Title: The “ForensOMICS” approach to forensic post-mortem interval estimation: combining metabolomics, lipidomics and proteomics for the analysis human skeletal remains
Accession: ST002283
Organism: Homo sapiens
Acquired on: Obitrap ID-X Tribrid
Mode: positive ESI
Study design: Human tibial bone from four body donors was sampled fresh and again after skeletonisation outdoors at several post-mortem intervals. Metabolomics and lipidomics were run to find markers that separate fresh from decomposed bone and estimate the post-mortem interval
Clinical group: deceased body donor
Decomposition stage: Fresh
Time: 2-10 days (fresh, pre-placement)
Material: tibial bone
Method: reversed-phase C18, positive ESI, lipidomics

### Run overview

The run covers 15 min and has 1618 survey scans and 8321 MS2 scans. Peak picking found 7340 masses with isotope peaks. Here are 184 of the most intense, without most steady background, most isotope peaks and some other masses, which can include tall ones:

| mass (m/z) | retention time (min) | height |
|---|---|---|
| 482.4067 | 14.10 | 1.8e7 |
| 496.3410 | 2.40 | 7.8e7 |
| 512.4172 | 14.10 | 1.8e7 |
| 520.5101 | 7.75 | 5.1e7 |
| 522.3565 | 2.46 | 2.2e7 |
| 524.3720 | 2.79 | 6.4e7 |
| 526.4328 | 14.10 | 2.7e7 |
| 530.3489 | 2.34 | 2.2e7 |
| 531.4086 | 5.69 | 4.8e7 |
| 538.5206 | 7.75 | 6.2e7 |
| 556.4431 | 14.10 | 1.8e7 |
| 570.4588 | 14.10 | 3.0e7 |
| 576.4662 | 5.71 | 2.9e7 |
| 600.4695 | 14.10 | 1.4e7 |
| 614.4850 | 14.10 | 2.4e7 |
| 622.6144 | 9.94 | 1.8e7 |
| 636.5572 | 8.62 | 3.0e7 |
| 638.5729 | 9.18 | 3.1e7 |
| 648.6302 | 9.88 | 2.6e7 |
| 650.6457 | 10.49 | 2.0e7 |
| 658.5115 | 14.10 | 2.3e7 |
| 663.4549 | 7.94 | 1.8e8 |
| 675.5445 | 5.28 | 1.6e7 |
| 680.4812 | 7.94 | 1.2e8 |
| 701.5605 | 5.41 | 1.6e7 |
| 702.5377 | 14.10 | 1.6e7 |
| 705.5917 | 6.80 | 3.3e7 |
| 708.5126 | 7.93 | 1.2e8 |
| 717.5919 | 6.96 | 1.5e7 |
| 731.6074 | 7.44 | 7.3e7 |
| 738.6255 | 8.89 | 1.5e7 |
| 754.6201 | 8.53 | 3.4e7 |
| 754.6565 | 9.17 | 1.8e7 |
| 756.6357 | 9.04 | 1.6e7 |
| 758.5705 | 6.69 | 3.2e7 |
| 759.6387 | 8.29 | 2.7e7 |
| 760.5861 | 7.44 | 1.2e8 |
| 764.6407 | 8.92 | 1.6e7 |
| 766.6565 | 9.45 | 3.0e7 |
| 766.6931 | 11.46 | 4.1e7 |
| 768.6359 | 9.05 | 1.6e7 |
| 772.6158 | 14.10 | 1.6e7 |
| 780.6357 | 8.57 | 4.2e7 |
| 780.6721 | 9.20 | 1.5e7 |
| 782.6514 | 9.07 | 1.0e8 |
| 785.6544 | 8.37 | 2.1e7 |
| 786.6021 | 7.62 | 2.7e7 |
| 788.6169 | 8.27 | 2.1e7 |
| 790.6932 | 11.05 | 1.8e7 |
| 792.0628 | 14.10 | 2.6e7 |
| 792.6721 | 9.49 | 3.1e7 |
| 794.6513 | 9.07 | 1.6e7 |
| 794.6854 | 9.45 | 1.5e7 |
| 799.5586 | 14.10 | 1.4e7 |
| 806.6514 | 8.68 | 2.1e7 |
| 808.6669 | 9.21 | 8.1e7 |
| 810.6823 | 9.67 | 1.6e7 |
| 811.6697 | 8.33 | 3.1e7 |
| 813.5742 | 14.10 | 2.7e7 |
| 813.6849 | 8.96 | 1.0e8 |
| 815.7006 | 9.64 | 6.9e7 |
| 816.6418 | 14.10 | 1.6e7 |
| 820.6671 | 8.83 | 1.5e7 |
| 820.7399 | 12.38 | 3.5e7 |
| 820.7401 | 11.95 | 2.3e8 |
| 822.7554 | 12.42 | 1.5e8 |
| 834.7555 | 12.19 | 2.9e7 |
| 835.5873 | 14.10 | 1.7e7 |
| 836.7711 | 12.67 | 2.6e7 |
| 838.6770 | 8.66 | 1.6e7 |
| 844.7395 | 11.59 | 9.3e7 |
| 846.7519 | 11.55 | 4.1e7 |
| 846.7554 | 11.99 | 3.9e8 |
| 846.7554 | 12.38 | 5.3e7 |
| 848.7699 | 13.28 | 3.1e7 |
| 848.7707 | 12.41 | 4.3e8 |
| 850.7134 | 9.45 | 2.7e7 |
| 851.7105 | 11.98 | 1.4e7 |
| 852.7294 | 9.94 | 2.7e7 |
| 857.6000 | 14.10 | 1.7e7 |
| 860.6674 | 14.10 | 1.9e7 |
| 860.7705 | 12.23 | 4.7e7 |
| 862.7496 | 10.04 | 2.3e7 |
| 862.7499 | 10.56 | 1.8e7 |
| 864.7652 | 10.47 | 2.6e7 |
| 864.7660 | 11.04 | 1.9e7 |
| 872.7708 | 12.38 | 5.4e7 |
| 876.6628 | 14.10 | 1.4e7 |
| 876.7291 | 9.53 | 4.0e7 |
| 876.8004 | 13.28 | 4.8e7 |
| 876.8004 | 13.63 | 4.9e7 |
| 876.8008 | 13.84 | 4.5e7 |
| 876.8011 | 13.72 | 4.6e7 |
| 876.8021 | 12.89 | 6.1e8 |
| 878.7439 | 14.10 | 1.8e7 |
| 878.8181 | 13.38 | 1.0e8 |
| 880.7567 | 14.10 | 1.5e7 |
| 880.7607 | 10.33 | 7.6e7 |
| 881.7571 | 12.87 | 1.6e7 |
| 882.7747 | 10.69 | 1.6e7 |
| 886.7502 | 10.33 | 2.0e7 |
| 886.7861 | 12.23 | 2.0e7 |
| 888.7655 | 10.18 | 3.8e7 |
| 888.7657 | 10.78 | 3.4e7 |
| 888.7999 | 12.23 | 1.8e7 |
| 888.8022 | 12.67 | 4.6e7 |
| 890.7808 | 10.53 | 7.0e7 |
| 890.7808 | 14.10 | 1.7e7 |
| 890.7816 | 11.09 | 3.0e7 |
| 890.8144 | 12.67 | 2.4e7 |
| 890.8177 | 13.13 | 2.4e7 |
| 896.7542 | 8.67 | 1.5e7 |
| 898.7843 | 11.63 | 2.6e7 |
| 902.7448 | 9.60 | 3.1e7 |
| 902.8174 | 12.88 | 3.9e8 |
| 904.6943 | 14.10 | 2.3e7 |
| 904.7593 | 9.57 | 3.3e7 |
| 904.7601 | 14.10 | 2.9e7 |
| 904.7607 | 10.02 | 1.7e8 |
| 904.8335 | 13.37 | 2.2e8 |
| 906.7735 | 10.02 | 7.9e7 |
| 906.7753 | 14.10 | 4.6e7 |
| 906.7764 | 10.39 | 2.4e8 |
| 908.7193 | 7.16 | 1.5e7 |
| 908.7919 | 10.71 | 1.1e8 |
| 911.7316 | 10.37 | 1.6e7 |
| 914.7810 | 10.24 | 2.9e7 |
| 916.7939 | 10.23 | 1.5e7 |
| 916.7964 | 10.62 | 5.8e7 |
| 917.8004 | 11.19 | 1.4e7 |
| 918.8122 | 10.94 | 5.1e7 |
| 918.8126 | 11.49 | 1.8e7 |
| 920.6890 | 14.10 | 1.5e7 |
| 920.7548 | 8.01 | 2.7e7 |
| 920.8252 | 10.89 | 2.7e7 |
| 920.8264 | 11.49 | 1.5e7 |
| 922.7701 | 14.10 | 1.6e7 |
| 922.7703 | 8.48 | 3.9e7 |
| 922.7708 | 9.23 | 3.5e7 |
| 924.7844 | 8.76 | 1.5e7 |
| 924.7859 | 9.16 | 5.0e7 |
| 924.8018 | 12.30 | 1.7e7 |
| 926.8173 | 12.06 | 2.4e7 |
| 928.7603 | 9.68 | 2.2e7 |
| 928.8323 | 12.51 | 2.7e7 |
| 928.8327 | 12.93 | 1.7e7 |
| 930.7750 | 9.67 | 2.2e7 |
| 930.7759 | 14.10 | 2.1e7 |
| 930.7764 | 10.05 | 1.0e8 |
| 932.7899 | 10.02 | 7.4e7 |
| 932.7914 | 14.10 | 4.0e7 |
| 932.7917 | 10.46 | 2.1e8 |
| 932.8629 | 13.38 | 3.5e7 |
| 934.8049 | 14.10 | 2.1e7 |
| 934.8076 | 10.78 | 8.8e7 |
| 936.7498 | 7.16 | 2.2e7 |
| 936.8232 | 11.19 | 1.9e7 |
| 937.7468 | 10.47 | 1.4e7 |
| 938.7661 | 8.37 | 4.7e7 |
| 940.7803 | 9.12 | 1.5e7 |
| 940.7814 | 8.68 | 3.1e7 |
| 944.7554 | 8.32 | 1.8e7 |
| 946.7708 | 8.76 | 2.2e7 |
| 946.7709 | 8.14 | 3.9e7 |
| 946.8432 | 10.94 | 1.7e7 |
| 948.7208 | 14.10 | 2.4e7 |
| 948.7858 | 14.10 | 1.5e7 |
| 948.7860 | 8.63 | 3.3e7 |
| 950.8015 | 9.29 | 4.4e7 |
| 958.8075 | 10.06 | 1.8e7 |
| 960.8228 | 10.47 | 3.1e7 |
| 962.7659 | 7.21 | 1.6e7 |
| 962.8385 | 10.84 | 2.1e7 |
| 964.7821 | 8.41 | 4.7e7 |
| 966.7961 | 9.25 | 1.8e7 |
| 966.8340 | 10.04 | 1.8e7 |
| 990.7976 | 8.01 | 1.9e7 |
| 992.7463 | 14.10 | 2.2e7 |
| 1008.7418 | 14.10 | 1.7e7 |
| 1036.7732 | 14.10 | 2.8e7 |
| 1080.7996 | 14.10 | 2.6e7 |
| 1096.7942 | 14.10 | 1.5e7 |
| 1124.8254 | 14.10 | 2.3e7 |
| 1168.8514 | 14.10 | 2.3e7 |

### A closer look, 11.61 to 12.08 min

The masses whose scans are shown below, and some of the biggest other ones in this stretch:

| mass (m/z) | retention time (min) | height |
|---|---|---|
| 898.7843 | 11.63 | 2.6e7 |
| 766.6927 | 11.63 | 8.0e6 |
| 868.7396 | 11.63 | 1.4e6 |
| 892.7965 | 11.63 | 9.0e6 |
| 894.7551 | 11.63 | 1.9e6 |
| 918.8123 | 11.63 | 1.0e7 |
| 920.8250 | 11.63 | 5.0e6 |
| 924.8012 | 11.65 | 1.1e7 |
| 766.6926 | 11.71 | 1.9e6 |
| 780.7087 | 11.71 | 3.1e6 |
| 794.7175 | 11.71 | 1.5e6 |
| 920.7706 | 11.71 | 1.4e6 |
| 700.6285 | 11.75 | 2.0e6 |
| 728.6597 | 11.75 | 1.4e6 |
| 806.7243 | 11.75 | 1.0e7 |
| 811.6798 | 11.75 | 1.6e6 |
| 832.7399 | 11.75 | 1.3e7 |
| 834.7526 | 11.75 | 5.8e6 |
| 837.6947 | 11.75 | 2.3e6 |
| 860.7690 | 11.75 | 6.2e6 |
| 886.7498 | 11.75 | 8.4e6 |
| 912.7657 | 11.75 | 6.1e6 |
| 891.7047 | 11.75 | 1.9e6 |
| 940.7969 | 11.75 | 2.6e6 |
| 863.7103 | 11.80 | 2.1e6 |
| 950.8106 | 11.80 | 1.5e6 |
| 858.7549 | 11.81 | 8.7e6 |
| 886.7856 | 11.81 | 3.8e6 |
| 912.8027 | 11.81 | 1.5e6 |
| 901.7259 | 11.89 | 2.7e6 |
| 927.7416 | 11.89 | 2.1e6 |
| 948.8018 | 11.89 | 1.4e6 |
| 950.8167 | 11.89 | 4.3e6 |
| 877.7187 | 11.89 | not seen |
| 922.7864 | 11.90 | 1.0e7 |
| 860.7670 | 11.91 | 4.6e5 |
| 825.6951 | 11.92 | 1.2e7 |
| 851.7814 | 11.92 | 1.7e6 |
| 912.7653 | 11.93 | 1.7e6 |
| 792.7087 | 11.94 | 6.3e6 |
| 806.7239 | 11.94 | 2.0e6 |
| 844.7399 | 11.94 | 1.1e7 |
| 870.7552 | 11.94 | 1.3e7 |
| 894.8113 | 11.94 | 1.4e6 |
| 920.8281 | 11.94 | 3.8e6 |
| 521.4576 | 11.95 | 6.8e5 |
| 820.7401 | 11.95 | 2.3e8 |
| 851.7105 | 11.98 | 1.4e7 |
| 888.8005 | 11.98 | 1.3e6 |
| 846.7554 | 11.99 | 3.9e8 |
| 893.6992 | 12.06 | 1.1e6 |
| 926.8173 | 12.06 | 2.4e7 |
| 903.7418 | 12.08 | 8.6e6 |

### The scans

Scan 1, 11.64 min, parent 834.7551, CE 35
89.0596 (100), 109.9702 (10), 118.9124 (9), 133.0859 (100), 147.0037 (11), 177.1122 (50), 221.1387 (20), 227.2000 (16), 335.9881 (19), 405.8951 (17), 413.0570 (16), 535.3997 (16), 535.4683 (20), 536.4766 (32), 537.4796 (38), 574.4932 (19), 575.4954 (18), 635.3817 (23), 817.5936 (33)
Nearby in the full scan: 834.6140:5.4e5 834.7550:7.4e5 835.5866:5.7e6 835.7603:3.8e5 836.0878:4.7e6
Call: Best ion formula, uncertain: C52H100NO6+.
Fragment ions: 227.2000 = C14H27O2+; 574.4932 = C37H66O4+•

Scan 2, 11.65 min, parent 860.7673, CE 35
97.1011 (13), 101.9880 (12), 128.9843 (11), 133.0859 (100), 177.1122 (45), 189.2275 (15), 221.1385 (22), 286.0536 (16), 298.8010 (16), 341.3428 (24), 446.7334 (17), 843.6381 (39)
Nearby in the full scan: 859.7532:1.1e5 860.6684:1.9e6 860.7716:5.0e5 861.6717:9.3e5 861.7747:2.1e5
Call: C54H102NO6+; most likely C54H98O6 as [M+NH4]+. No structure assigned. A better scan would help confirm this. The spectrum may be mixed.
Fragment ions: 97.1011 = C7H13+

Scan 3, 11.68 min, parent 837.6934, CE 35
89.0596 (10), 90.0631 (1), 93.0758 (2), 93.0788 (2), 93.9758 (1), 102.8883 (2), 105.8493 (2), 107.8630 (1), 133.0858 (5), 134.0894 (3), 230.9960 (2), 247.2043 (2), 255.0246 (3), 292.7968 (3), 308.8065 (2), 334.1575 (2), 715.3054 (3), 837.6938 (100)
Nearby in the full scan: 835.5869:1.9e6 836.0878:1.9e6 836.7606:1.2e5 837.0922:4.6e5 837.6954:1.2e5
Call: Ion formula C52H94NaO6+; adduct and structure open. This ion alone may not settle the call. The spectrum may be mixed.

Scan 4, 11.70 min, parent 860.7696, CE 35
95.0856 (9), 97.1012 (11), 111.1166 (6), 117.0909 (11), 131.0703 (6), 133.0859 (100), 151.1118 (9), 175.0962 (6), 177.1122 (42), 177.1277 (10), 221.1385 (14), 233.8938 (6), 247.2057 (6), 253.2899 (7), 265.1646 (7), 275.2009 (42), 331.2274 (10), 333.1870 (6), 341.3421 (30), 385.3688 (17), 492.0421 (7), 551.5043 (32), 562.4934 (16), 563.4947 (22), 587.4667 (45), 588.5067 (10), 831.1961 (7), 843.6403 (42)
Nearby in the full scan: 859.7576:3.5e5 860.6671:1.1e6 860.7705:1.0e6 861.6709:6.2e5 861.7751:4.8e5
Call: Best ion formula, uncertain: C54H102NO6+. The spectrum may be mixed.
Fragment ions: 95.0856 = C7H11+; 97.1012 = C7H13+; 111.1166 = C8H15+; 117.0909 = C6H13O2+; 131.0703 = C6H11O3+; 151.1118 = C10H15O+; 175.0962 = C8H15O4+; 177.1277 = C12H17O+; 247.2057 = C17H27O+; 253.2899 = C18H37+; 265.1646 = C12H25O6+; 275.2009 = C18H27O2+; 331.2274 = C21H31O3+; 341.3421 = C22H45O2+; 385.3688 = C24H49O3+; 551.5043 = C35H67O4+; 562.4934 = C36H66O4+•

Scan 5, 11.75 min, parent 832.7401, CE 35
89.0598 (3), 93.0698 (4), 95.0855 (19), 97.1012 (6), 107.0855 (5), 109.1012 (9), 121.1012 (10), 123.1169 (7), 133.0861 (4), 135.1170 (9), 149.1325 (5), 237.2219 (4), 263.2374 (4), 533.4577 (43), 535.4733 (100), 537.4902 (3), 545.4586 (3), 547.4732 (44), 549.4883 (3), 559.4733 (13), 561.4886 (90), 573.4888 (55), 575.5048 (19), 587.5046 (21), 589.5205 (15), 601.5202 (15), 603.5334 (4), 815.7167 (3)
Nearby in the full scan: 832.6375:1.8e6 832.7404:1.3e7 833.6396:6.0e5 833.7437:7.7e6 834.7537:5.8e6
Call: [M+NH4]+ of TG 49:3, C52H94O6 (rule-based lipid annotation).
Fragment ions: 93.0698 = C7H9+; 95.0855 = C7H11+; 97.1012 = C7H13+; 107.0855 = C8H11+; 109.1012 = C8H13+; 123.1169 = C9H15+; 149.1325 = C11H17+; 263.2374 = C18H31O+; 533.4577 = C34H61O4+; 535.4733 = C34H63O4+; 547.4732 = C35H63O4+; 559.4733 = C36H63O4+; 561.4886 = C36H65O4+; 573.4888 = C37H65O4+; 575.5048 = C37H67O4+; 587.5046 = C38H67O4+; 589.5205 = C38H69O4+; 601.5202 = C39H69O4+

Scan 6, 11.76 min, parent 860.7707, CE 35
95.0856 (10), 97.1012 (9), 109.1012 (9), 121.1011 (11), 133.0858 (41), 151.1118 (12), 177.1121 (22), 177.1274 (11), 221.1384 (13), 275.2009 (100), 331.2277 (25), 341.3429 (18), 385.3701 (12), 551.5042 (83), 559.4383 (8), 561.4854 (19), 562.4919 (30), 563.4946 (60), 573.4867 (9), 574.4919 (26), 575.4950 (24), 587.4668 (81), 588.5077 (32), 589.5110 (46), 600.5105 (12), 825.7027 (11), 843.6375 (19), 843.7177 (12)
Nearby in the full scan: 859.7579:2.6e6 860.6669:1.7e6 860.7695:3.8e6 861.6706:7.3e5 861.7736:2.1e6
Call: C54H102NO6+; most likely C54H98O6 as [M+NH4]+. No structure assigned.
Fragment ions: 95.0856 = C7H11+; 97.1012 = C7H13+; 109.1012 = C8H13+; 151.1118 = C10H15O+; 177.1274 = C12H17O+; 275.2009 = C18H27O2+; 331.2277 = C21H31O3+; 385.3701 = C27H47N+•; 551.5042 = C35H67O4+; 561.4854 = C36H65O4+; 573.4867 = C37H65O4+; 600.5105 = C39H68O4+•

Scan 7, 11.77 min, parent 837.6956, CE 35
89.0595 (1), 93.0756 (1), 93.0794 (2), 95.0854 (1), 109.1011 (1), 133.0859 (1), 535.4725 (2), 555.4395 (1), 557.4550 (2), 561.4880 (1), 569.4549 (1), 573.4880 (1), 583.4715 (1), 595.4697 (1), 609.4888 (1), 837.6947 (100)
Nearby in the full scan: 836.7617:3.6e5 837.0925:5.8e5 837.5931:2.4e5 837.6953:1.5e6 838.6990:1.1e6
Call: Elutes with scan 5, and the two masses fit one molecule, C52H94O6, as [M+NH4]+ there and [M+Na]+ here. That would make the ion C52H94NaO6+.
Fragment ions: 95.0854 = C7H11+; 109.1011 = C8H13+; 535.4725 = C34H63O4+; 561.4880 = C36H65O4+; 573.4880 = C37H65O4+; 595.4697 = C37H64NaO4+; 837.6947 = C52H94NaO6+ precursor

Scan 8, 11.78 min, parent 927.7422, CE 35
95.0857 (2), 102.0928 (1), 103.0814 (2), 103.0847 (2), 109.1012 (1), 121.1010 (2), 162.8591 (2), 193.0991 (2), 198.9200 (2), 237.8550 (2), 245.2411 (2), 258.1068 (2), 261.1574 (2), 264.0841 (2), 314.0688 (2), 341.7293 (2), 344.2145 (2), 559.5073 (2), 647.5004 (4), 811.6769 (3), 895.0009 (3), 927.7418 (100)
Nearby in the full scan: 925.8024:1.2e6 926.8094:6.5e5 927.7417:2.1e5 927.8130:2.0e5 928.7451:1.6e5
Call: Ion formula C59H100NaO6+; adduct and structure open. A better scan would help confirm this.

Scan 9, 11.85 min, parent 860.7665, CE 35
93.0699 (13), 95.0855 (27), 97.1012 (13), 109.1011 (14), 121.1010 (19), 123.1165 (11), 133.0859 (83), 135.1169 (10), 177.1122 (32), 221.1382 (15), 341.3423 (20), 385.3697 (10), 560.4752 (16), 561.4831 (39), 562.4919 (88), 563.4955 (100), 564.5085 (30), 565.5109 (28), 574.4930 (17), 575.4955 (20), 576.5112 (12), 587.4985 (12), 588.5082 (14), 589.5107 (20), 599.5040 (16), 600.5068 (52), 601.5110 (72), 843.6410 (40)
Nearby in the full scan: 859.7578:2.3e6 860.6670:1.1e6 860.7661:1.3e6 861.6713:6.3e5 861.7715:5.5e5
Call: Best ion formula, uncertain: C54H100NO6+. The selected precursor is its M+2 isotope peak.

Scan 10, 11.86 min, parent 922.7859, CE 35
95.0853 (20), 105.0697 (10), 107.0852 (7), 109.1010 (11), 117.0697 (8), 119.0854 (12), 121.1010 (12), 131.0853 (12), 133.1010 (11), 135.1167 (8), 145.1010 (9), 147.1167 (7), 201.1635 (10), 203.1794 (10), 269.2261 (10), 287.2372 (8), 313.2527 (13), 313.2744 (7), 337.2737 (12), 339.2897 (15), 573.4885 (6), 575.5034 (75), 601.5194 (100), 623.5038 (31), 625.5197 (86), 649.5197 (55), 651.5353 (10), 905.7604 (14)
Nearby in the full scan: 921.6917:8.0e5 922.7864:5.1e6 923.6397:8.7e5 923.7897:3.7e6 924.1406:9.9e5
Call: triacylglycerol; TG 56:7; C59H100O6; [M+NH4]+.
Fragment ions: 95.0853 = C7H11+; 105.0697 = C8H9+; 107.0852 = C8H11+; 109.1010 = C8H13+; 117.0697 = C9H9+; 119.0854 = C9H11+; 131.0853 = C10H11+; 145.1010 = C11H13+; 147.1167 = C11H15+; 201.1635 = C15H21+; 203.1794 = C15H23+; 269.2261 = C20H29+; 287.2372 = C20H31O+; 313.2527 = C22H33O+; 313.2744 = C19H37O3+; 337.2737 = C21H37O3+; 339.2897 = C21H39O3+; 573.4885 = C37H65O4+; 575.5034 = C37H67O4+; 601.5194 = C39H69O4+; 623.5038 = C41H67O4+; 625.5197 = C41H69O4+; 649.5197 = C43H69O4+; 651.5353 = C43H71O4+; 905.7604 = C59H101O6+ loss of NH3

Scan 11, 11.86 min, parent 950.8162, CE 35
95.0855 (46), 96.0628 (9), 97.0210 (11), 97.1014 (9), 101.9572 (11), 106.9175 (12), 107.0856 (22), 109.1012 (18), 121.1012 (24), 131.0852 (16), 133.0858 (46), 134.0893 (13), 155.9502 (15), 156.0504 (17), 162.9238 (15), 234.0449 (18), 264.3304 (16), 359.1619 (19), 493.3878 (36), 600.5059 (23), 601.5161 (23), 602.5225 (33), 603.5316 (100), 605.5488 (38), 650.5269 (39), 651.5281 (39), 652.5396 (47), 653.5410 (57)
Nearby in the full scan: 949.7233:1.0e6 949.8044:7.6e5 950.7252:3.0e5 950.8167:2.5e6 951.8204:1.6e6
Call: Ion formula C61H108NO6+; adduct and structure open.

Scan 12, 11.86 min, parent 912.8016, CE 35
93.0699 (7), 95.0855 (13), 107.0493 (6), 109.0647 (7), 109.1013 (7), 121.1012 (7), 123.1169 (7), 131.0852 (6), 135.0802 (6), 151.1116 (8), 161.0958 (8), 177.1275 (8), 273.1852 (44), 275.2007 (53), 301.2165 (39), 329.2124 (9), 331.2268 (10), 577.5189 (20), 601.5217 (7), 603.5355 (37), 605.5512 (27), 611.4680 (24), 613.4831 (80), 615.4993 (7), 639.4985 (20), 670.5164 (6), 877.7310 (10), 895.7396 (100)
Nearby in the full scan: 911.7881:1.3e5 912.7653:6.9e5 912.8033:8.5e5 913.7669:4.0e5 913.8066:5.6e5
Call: Best ion formula, uncertain: C58H106NO6+.
Fragment ions: 93.0699 = C7H9+; 95.0855 = C7H11+; 107.0493 = C7H7O+; 109.0647 = C7H9O+; 109.1013 = C8H13+; 123.1169 = C9H15+; 131.0852 = C10H11+; 135.0802 = C9H11O+; 151.1116 = C10H15O+; 161.0958 = C11H13O+; 177.1275 = C12H17O+; 273.1852 = C18H25O2+; 275.2007 = C18H27O2+; 301.2165 = C20H29O2+; 331.2268 = C21H31O3+; 577.5189 = C37H69O4+; 603.5355 = C39H71O4+; 605.5512 = C39H73O4+; 613.4831 = C39H65O5+; 615.4993 = C39H67O5+

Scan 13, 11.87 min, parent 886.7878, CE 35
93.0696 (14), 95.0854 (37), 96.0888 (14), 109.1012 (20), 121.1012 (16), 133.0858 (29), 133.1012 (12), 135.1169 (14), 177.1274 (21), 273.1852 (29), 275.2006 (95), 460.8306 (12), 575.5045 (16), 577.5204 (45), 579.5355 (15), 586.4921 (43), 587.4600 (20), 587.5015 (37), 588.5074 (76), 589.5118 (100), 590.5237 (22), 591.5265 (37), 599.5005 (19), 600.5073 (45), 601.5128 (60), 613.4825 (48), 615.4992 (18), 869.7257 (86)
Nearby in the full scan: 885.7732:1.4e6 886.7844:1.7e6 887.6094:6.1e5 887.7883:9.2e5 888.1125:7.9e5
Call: Ion formula C56H104NO6+; adduct and structure open.

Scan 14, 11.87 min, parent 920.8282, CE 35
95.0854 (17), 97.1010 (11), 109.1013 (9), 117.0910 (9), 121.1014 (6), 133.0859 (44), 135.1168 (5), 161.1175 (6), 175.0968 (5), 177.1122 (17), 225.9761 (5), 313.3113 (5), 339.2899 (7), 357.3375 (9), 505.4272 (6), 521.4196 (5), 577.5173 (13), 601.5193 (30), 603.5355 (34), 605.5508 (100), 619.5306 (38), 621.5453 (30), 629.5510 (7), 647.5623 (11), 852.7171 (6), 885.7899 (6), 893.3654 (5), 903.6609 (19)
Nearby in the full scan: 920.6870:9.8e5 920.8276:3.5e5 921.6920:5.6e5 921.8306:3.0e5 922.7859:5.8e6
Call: Best ion formula, uncertain: C57H110NO7+. The spectrum may be mixed.
Fragment ions: 95.0854 = C7H11+; 97.1010 = C7H13+; 109.1013 = C8H13+; 117.0910 = C6H13O2+; 161.1175 = C8H17O3+; 175.0968 = C8H15O4+; 313.3113 = C20H41O2+; 339.2899 = C21H39O3+; 357.3375 = C22H45O3+; 521.4196 = C32H57O5+; 577.5173 = C37H69O4+; 603.5355 = C39H71O4+; 605.5508 = C39H73O4+; 619.5306 = C39H71O5+; 621.5453 = C39H73O5+; 647.5623 = C41H75O5+; 885.7899 = C57H105O6+ loss of H2O + NH3

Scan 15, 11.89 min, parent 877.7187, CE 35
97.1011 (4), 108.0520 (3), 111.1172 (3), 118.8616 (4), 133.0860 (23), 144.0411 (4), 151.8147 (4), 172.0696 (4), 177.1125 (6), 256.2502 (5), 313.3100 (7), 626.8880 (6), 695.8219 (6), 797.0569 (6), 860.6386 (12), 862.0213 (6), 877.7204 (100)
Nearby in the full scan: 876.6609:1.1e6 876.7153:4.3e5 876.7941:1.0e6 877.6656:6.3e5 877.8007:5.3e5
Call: Small ions: 111.1172 C8H15+, 97.1011 C7H13+. Formula: undetermined. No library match.

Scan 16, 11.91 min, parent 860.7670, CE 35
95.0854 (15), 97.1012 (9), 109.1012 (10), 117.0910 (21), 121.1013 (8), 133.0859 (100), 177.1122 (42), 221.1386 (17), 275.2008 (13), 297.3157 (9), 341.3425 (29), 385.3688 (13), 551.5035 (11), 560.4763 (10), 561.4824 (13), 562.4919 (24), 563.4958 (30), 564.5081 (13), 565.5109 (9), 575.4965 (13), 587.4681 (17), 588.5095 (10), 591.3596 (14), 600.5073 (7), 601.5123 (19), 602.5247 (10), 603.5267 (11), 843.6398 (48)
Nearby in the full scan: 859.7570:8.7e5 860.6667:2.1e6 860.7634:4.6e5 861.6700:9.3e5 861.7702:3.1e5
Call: C54H102NO6+; most likely C54H98O6 as [M+NH4]+. No structure assigned. A better scan would help confirm this. The spectrum may be mixed.
Fragment ions: 95.0854 = C7H11+; 97.1012 = C7H13+; 109.1012 = C8H13+; 117.0910 = C6H13O2+; 275.2008 = C18H27O2+; 297.3157 = C20H41O+; 341.3425 = C22H45O2+; 385.3688 = C24H49O3+; 551.5035 = C35H67O4+; 588.5095 = C38H68O4+•

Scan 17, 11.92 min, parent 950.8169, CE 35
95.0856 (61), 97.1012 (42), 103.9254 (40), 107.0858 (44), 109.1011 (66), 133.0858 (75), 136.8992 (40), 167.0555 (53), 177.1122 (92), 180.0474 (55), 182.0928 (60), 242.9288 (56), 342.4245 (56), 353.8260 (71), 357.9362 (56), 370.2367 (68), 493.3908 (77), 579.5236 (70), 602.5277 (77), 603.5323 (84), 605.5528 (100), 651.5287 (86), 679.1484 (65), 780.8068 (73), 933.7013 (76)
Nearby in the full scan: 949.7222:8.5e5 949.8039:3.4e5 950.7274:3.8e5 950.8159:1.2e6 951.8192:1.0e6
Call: Best ion formula, uncertain: C61H108NO6+. Likely class: Glycerolipids.
Fragment ions: 95.0856 = C7H11+; 97.1012 = C7H13+; 107.0858 = C8H11+; 109.1011 = C8H13+; 167.0555 = C5H11O6+; 182.0928 = C10H14O3+•; 370.2367 = C23H32NO3+; 493.3908 = C33H51NO2+•; 602.5277 = C42H68NO+; 603.5323 = C39H71O4+; 605.5528 = C42H71NO+•; 780.8068 = C55H104O+•

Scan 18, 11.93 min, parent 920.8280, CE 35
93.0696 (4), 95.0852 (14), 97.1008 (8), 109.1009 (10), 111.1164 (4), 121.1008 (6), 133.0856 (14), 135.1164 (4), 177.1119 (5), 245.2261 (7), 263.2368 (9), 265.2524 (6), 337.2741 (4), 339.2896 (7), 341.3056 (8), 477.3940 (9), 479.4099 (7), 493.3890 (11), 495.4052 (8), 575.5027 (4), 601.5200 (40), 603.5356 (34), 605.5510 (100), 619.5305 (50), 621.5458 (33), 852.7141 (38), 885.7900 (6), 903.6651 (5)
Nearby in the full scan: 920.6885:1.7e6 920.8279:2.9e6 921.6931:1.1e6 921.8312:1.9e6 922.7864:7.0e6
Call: Best ion formula, uncertain: C57H110NO7+.
Fragment ions: 93.0696 = C7H9+; 95.0852 = C7H11+; 97.1008 = C7H13+; 109.1009 = C8H13+; 111.1164 = C8H15+; 245.2261 = C18H29+; 263.2368 = C18H31O+; 265.2524 = C18H33O+; 337.2741 = C21H37O3+; 339.2896 = C21H39O3+; 341.3056 = C21H41O3+; 477.3940 = C30H53O4+; 479.4099 = C30H55O4+; 493.3890 = C30H53O5+; 495.4052 = C30H55O5+; 575.5027 = C37H67O4+; 603.5356 = C39H71O4+; 605.5510 = C39H73O4+; 619.5305 = C39H71O5+; 621.5458 = C39H73O5+; 885.7900 = C57H105O6+ loss of H2O + NH3

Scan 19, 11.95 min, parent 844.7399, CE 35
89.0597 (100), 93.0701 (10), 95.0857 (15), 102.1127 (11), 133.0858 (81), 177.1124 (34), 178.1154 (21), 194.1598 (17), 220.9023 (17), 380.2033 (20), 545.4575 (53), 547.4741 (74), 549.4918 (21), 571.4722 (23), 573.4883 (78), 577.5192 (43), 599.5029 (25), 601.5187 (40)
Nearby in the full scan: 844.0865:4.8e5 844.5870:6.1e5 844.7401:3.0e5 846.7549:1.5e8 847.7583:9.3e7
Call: Best ion formula, uncertain: C53H98NO6+. The spectrum may be mixed.
Fragment ions: 93.0701 = C7H9+; 95.0857 = C7H11+; 545.4575 = C35H61O4+; 547.4741 = C35H63O4+; 571.4722 = C37H63O4+; 573.4883 = C37H65O4+; 577.5192 = C37H69O4+; 599.5029 = C39H67O4+; 601.5187 = C39H69O4+

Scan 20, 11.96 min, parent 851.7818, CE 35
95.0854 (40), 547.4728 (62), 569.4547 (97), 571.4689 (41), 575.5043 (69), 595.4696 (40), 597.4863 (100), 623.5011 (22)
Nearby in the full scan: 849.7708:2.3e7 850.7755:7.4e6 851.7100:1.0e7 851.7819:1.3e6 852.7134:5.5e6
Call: Best ion formula, uncertain: C52H103N2O6+. This ion alone may not settle the call. The spectrum may be mixed.

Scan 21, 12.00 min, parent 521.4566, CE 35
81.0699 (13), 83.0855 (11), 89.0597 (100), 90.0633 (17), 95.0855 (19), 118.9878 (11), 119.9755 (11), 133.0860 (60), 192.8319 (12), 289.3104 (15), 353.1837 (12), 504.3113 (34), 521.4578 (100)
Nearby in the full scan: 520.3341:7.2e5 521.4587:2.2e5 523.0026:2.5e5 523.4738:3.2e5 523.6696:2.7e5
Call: Best ion formula, uncertain: C33H61O4+. A better scan would help confirm this.
Fragment ions: 81.0699 = C6H9+; 83.0855 = C6H11+; 95.0855 = C7H11+; 521.4578 = C33H61O4+ precursor

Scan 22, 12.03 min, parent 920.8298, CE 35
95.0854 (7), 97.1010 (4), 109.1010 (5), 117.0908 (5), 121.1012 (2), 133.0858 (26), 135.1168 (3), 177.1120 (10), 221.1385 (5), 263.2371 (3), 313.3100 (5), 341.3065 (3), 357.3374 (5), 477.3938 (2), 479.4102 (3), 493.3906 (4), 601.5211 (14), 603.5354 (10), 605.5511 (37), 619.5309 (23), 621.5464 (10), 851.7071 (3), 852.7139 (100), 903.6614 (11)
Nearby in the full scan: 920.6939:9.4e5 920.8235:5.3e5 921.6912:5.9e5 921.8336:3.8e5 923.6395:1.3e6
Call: Ion formula C57H110NO7+; adduct and structure open. The spectrum may be mixed.

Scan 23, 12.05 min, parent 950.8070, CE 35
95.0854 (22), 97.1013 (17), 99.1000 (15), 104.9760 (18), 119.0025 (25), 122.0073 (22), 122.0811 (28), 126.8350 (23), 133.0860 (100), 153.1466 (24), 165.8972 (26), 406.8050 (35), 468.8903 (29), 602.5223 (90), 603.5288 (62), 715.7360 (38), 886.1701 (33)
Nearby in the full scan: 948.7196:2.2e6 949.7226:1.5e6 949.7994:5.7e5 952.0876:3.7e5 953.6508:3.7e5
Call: Ion formula C61H106NO6+; adduct and structure open. The selected precursor is its M+2 isotope peak.

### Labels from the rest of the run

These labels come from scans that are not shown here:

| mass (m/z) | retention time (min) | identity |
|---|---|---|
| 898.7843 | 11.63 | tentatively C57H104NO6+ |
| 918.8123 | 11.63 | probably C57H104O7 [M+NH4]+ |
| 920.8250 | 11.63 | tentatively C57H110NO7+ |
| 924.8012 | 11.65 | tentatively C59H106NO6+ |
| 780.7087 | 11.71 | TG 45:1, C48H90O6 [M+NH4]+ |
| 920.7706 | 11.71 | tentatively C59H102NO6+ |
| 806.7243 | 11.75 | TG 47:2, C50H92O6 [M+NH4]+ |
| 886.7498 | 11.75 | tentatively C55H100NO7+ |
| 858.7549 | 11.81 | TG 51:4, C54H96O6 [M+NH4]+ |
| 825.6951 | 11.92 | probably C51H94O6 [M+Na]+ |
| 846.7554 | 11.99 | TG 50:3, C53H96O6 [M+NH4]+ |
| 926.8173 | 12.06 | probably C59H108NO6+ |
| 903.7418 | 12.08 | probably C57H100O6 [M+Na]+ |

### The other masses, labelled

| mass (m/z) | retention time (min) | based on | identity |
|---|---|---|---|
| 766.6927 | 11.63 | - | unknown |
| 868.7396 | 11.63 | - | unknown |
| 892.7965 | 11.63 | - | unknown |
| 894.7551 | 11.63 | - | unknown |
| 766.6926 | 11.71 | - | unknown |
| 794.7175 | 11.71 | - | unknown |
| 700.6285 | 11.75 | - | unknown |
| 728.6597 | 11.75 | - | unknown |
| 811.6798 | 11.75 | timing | probably [M+Na]+ of the molecule that gives 806.7243 (TG 47:2) |
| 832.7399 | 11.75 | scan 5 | TG 49:3, C52H94O6 [M+NH4]+ |
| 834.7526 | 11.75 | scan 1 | tentatively C52H100NO6+ |
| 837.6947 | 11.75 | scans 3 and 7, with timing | probably [M+Na]+ of the molecule that gives 832.7399 (TG 49:3) |
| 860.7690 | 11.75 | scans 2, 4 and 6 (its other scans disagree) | probably C54H98O6 [M+NH4]+ (the spectrum may be mixed) |
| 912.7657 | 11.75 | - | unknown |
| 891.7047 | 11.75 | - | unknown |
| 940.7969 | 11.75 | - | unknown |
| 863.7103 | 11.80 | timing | probably [M+Na]+ of the molecule that gives 858.7549 (TG 51:4) |
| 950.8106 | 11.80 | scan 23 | perhaps an isotope peak of C61H106NO6+ |
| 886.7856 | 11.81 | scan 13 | probably C56H104NO6+ |
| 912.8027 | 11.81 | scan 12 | tentatively C58H106NO6+ |
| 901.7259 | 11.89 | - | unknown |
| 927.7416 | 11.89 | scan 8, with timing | probably [M+Na]+ of the molecule that gives 922.7864 (TG 56:7) |
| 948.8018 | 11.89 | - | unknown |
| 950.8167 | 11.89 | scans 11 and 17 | probably C61H108NO6+ |
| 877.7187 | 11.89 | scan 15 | unknown |
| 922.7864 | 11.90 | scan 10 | TG 56:7, C59H100O6 [M+NH4]+ |
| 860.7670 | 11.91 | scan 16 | probably C54H98O6 [M+NH4]+ (the spectrum may be mixed) |
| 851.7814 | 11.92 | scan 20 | tentatively C52H103N2O6+ (the spectrum may be mixed) |
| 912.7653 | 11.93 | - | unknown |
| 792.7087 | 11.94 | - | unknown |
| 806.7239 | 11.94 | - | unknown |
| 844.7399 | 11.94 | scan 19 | tentatively C53H98NO6+ (the spectrum may be mixed) |
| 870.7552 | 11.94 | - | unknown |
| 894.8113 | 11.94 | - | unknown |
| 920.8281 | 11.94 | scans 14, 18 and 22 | tentatively C57H110NO7+ (the spectrum may be mixed) |
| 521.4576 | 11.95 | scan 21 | tentatively C33H61O4+ |
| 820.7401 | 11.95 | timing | probably [M+NH4]+ of the molecule that gives 825.6951 (C51H94O6) |
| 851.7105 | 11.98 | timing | probably [M+Na]+ of the molecule that gives 846.7554 (TG 50:3) |
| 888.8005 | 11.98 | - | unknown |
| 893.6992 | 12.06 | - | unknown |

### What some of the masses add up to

- At 11.75 min, 2 masses probably come from one molecule, TG 49:3 (C52H94O6): 832.7399 [M+NH4]+ and 837.6947 [M+Na]+.
- At 11.75 min, 2 masses probably come from one molecule, TG 47:2 (C50H92O6): 806.7243 [M+NH4]+ and 811.6798 [M+Na]+.
- At 11.81 min, 2 masses probably come from one molecule, TG 51:4 (C54H96O6): 858.7549 [M+NH4]+ and 863.7103 [M+Na]+.
- At 11.90 min, 2 masses probably come from one molecule, TG 56:7 (C59H100O6): 922.7864 [M+NH4]+ and 927.7416 [M+Na]+.
- At 11.92 min, 2 masses probably come from one molecule, C51H94O6: 825.6951 [M+Na]+ and 820.7401 [M+NH4]+.
- At 11.99 min, 2 masses probably come from one molecule, TG 50:3 (C53H96O6): 846.7554 [M+NH4]+ and 851.7105 [M+Na]+.